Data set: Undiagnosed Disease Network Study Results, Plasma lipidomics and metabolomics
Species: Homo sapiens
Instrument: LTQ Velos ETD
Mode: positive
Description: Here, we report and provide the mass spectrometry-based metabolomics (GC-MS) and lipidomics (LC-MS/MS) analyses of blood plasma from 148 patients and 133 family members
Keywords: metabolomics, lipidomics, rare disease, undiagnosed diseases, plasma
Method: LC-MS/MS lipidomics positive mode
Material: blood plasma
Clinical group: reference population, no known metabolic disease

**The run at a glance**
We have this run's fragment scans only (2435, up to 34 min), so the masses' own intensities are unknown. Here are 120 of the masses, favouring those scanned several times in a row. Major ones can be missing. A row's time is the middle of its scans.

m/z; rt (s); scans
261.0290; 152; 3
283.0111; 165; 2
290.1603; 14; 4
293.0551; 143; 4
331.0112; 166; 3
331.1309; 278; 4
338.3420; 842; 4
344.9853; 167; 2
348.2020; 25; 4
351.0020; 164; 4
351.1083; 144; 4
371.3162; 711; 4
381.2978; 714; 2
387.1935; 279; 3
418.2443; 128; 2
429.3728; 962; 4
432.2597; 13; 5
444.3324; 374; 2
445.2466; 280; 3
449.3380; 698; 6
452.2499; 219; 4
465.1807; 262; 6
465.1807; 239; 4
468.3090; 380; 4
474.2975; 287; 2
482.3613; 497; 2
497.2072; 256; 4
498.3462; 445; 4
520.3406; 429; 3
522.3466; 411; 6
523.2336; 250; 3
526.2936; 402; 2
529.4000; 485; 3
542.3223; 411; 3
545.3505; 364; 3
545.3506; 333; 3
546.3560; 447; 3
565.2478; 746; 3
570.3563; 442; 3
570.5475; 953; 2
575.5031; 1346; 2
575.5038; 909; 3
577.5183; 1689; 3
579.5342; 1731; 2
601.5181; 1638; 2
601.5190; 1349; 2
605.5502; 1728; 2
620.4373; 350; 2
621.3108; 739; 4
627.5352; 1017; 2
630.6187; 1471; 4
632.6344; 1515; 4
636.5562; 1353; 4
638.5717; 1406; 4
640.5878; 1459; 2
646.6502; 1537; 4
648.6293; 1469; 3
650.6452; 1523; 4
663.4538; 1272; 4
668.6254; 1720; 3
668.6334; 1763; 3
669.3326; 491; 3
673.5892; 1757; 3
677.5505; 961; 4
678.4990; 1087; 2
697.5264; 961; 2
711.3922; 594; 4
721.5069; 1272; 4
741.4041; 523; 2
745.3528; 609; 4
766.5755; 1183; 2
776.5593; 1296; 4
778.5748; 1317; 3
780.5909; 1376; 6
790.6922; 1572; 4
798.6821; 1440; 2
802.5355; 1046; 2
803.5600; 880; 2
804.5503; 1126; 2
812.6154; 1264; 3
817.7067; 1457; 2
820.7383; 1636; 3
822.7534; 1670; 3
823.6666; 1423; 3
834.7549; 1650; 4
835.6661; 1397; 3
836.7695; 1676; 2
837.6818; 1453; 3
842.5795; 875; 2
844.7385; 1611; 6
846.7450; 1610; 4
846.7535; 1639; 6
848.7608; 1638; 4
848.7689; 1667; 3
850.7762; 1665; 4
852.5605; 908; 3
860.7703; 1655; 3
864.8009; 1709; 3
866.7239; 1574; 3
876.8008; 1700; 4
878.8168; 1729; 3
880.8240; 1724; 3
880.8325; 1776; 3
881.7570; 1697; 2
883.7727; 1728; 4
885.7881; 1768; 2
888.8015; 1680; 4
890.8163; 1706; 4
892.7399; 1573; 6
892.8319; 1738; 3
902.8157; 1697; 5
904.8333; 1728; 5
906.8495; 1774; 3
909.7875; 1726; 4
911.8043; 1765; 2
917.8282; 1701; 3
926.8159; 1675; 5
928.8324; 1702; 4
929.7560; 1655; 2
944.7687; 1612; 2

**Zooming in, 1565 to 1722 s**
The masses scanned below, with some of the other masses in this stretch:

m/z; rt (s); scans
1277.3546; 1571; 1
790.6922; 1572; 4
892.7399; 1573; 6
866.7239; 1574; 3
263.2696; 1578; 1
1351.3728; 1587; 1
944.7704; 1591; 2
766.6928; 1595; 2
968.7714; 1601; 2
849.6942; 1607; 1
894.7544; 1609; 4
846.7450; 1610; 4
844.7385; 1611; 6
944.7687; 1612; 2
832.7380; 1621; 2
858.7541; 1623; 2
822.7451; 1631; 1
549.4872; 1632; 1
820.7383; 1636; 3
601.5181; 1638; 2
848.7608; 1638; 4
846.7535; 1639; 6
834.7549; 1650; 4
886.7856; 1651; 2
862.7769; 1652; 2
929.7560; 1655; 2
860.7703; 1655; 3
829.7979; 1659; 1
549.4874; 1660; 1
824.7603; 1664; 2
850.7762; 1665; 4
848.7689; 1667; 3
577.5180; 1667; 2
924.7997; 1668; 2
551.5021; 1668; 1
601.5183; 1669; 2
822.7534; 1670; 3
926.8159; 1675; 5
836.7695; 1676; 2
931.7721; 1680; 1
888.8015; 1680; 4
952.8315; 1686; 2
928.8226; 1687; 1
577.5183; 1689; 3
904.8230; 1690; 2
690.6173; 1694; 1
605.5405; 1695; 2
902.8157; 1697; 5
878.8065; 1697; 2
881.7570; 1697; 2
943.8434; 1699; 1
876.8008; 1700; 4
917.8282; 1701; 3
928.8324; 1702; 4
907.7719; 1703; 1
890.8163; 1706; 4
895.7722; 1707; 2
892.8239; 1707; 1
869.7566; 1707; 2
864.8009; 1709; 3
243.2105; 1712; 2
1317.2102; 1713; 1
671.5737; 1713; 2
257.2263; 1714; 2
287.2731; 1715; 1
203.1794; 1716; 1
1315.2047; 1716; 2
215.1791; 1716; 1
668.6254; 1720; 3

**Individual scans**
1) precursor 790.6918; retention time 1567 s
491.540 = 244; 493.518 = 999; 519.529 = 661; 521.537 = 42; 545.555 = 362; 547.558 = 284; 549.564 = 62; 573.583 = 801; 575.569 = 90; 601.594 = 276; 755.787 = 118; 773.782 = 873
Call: Composition C49H92NO6+; not identified further. A better scan would help confirm this.

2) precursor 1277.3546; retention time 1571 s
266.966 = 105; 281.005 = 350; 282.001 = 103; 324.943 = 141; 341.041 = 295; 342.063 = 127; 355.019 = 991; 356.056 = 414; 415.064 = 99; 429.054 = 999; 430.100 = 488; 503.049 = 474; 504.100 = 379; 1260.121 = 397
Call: Reads as siloxane background ion. A better scan would help confirm this.

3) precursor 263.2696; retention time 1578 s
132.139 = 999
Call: Tentative composition C14H35N2O2+.
Peaks:
- m/z 132.139 C7H18NO+ (loss of C7H17NO)

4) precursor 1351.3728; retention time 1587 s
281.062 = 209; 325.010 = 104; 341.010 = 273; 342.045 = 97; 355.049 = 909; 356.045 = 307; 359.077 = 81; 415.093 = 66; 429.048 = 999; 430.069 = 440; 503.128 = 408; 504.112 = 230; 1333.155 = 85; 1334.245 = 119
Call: Reads as siloxane background ion. A better scan would help confirm this.

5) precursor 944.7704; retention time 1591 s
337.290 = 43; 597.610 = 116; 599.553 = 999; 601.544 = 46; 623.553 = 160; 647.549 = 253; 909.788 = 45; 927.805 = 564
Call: Tentative composition C61H102NO6+.

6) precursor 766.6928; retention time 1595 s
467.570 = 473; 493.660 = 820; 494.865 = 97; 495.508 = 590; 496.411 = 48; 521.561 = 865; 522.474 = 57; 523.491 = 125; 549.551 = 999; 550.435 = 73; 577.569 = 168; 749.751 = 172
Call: Tentative composition C47H92NO6+.

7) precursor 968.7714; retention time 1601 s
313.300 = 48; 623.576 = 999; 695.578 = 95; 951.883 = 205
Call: Tentative composition C63H102NO6+.
Peaks:
- m/z 623.576 C43H75O2+
- m/z 695.578 C49H75O2+

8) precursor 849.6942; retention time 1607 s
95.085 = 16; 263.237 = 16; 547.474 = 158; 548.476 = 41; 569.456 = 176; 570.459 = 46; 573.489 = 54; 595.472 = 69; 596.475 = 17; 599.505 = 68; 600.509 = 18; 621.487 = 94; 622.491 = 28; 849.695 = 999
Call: Tentative composition C53H94NaO6+.
Peaks:
- m/z 95.085 C7H11+
- m/z 263.237 C18H31O+
- m/z 547.474 C35H63O4+
- m/z 573.489 C37H65O4+
- m/z 599.505 C39H67O4+
- m/z 621.487 C39H66NaO4+
- m/z 849.695 C53H94NaO6+ precursor

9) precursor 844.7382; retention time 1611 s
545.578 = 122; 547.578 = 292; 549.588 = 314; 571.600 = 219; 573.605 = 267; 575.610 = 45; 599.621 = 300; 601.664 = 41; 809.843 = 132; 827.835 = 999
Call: Composition C53H98NO6+; not identified further. A better scan would help confirm this.

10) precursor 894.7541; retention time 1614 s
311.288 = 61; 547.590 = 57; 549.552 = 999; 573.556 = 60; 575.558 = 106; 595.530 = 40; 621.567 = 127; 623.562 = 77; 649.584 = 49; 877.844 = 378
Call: Tentative composition C57H100NO6+. A better scan would help confirm this.

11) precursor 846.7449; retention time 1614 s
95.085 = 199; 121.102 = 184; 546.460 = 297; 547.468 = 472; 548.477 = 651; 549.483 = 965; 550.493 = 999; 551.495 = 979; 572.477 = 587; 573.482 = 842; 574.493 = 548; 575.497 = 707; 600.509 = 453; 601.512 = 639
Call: Tentative composition C53H98NO6+. What was isolated is the M+2 isotope of that ion.

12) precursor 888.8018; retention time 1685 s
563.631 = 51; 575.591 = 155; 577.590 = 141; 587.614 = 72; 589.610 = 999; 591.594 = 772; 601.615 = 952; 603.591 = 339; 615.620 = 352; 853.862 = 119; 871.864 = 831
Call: Tentative composition C56H106NO6+. A better scan would help confirm this.

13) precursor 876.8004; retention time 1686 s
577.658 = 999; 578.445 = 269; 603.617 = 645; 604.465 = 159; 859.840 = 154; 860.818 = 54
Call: Composition C55H106NO6+; not identified further. A better scan would help confirm this.

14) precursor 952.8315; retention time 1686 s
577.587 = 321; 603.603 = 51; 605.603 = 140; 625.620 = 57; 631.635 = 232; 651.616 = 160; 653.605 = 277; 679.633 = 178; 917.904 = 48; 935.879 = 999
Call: Tentative composition C61H110NO6+. A better scan would help confirm this.

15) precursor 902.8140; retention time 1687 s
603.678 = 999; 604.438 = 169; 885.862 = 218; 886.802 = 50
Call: Tentative composition C57H108NO6+. A better scan would help confirm this.

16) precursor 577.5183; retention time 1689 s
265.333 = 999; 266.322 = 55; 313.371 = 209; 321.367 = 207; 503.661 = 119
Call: Composition C37H69O4+; not identified further. A better scan would help confirm this.

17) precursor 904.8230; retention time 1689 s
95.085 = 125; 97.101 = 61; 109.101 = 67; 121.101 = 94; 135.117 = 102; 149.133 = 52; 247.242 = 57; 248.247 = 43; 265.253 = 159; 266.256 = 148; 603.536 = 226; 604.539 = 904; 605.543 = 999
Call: Composition C57H108NO6+; not identified further. What was isolated is the M+2 isotope of that ion.

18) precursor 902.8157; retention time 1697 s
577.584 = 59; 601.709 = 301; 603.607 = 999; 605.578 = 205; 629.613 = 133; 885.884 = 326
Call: Tentative composition C57H108NO6+.
Peaks:
- m/z 603.607 C41H79O2+
- m/z 629.613 C42H79NO2+•

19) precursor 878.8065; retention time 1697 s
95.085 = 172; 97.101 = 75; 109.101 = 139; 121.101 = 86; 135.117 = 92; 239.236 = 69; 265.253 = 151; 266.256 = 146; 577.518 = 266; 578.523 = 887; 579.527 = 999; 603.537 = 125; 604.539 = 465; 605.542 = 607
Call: Tentative composition C55H106NO6+. What was isolated is the M+2 isotope of that ion.

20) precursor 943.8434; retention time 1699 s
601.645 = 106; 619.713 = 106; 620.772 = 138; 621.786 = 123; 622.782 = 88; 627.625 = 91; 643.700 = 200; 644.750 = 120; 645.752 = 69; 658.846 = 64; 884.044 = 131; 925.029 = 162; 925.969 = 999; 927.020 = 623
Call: Tentative composition C59H111N2O6+. Another ion of the same compound would help confirm this.

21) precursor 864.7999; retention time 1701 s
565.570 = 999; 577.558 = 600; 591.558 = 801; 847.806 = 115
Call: Tentative composition C54H106NO6+. A better scan would help confirm this.
Peaks:
- m/z 577.558 C38H73O3+

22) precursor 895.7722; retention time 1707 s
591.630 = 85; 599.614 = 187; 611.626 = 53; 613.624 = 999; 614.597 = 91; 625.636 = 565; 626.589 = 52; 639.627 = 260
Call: Likely formula C56H104O6 ([M+Na]+, ion C56H104NaO6+). Likely class: Glycerolipids. A better scan would help confirm this.
Peaks:
- m/z 599.614 C42H79O+
- m/z 613.624 C41H82NaO+
- m/z 639.627 C41H83O4+

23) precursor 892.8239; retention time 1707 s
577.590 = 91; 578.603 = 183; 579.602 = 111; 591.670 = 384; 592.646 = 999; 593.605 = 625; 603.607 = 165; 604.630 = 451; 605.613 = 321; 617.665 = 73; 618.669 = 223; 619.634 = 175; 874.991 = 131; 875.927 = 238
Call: Composition C56H108NO6+; not identified further. What was isolated is the M+2 isotope of that ion.

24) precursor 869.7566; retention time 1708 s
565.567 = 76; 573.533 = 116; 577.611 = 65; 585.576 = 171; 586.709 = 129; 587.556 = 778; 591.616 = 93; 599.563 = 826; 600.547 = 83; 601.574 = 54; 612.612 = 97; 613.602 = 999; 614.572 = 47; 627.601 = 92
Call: Composition C54H102NaO6+; not identified further. A better scan would help confirm this.

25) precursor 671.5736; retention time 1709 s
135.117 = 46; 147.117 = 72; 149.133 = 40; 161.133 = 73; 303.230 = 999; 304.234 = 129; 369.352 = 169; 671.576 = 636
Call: A weak lead: CE 18:2, C45H76O2, [M+Na]+.
Peaks:
- m/z 135.117 C10H15+
- m/z 147.117 C11H15+
- m/z 149.133 C11H17+
- m/z 161.133 C12H17+
- m/z 303.230 C18H32NaO2+
- m/z 369.352 C27H45+
- m/z 671.576 C45H76NaO2+ precursor

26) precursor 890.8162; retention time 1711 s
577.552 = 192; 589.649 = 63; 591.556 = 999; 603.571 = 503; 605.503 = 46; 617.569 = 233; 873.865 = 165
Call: Elutes with scan 22, and together they fit one molecule, C56H104O6, as [M+Na]+ there and [M+NH4]+ here. That would make the ion C56H108NO6+.

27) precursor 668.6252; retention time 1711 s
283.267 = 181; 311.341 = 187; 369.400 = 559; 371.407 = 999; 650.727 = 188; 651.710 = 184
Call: Tentative composition C45H80NO2+. What was isolated is the M+2 isotope of that ion.

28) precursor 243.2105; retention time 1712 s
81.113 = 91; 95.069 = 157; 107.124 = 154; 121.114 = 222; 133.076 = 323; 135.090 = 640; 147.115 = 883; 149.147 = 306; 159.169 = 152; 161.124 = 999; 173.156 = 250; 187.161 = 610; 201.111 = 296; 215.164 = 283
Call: Composition C18H27+; not identified further. A better scan would help confirm this. Some main peaks are unassigned, so the spectrum may be mixed.

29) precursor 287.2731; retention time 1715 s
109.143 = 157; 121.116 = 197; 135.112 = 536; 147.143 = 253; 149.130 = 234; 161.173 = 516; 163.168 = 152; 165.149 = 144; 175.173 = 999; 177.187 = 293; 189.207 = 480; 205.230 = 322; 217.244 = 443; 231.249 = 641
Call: Composition C21H35+; not identified further. A better scan would help confirm this. Some main peaks are unassigned, so the spectrum may be mixed.

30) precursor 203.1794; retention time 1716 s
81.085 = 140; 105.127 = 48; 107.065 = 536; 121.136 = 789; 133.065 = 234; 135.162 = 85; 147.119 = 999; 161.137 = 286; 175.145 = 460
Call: Composition C15H23+; not identified further. A better scan would help confirm this. Some main peaks are unassigned, so the spectrum may be mixed.

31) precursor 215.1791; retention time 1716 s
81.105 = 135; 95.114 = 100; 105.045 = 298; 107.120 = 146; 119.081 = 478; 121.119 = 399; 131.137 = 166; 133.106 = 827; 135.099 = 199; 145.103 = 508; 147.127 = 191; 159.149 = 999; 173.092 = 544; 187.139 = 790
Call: Formula: undetermined. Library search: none.

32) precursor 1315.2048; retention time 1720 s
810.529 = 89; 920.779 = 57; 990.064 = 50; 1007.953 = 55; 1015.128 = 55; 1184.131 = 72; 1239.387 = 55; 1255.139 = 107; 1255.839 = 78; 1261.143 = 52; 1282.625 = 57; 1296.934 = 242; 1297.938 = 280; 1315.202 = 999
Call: Tentative composition C90H156NO4+. Another ion of the same compound would help confirm this.

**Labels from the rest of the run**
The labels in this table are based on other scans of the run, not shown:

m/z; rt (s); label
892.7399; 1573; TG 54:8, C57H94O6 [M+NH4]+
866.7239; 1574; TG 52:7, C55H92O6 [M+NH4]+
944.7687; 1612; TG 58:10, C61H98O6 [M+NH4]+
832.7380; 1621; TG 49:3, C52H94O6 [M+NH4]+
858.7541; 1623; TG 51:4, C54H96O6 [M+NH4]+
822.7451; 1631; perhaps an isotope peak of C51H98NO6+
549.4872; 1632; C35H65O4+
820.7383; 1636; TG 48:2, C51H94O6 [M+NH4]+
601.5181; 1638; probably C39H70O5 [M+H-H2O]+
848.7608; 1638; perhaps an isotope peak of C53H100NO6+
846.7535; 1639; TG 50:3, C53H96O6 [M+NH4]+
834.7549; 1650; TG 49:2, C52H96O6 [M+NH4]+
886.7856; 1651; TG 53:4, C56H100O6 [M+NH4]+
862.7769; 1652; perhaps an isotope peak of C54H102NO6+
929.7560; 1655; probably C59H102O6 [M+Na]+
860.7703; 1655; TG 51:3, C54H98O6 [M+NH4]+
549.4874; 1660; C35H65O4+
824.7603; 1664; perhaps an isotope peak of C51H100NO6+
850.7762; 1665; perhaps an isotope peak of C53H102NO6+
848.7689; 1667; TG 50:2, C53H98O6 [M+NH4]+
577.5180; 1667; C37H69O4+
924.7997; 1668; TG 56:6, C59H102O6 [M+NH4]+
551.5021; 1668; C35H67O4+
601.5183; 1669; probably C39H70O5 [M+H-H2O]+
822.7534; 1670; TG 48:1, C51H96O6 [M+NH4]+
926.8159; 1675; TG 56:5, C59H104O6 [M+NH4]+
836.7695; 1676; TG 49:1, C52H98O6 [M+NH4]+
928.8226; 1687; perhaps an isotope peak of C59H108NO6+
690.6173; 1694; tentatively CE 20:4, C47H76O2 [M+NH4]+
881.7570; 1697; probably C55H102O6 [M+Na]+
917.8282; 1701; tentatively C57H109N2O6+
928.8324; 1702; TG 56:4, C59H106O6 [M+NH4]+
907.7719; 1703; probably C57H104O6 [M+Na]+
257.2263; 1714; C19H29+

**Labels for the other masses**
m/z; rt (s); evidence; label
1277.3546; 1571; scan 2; probably a siloxane background ion
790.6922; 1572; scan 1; probably C49H92NO6+
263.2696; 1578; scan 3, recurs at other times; tentatively C14H35N2O2+ (perhaps background, or a peak's tail)
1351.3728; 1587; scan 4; probably a siloxane background ion
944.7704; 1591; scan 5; tentatively C61H102NO6+
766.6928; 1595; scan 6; tentatively C47H92NO6+
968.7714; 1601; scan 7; tentatively C63H102NO6+
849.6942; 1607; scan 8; tentatively C53H94NaO6+
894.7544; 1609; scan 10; tentatively C57H100NO6+
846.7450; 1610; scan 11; perhaps an isotope peak of C53H98NO6+
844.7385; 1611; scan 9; probably C53H98NO6+
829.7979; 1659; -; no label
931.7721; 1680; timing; probably [M+Na]+ of the molecule that gives 926.8159 (TG 56:5)
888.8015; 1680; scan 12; tentatively C56H106NO6+
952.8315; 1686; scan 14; tentatively C61H110NO6+
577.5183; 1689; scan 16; probably C37H69O4+
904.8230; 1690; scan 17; perhaps an isotope peak of C57H108NO6+
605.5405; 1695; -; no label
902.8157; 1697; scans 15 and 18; tentatively C57H108NO6+
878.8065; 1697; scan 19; perhaps an isotope peak of C55H106NO6+
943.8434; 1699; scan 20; tentatively C59H111N2O6+
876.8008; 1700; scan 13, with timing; probably [M+NH4]+ of the molecule that gives 881.7570 (C55H102O6)
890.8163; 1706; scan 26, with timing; probably [M+NH4]+ of the molecule that gives 895.7722 (C56H104O6)
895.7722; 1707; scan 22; probably C56H104O6 [M+Na]+
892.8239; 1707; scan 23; perhaps an isotope peak of C56H108NO6+
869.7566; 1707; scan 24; probably C54H102NaO6+
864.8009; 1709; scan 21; tentatively C54H106NO6+
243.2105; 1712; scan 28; probably C18H27+ (the spectrum may be mixed)
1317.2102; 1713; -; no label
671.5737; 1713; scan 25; tentatively CE 18:2, C45H76O2 [M+Na]+
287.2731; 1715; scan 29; probably C21H35+ (the spectrum may be mixed)
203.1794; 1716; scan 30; probably C15H23+ (the spectrum may be mixed)
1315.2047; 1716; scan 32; tentatively C90H156NO4+
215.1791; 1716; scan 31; no label
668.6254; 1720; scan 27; perhaps an isotope peak of C45H80NO2+

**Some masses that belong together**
- At 1675 s, 2 masses probably come from one molecule, TG 56:5 (C59H104O6): 926.8159 [M+NH4]+ and 931.7721 [M+Na]+.
- At 1697 s, 2 masses probably come from one molecule, C55H102O6: 881.7570 [M+Na]+ and 876.8008 [M+NH4]+.
- At 1707 s, 2 masses probably come from one molecule, C56H104O6: 895.7722 [M+Na]+ and 890.8163 [M+NH4]+.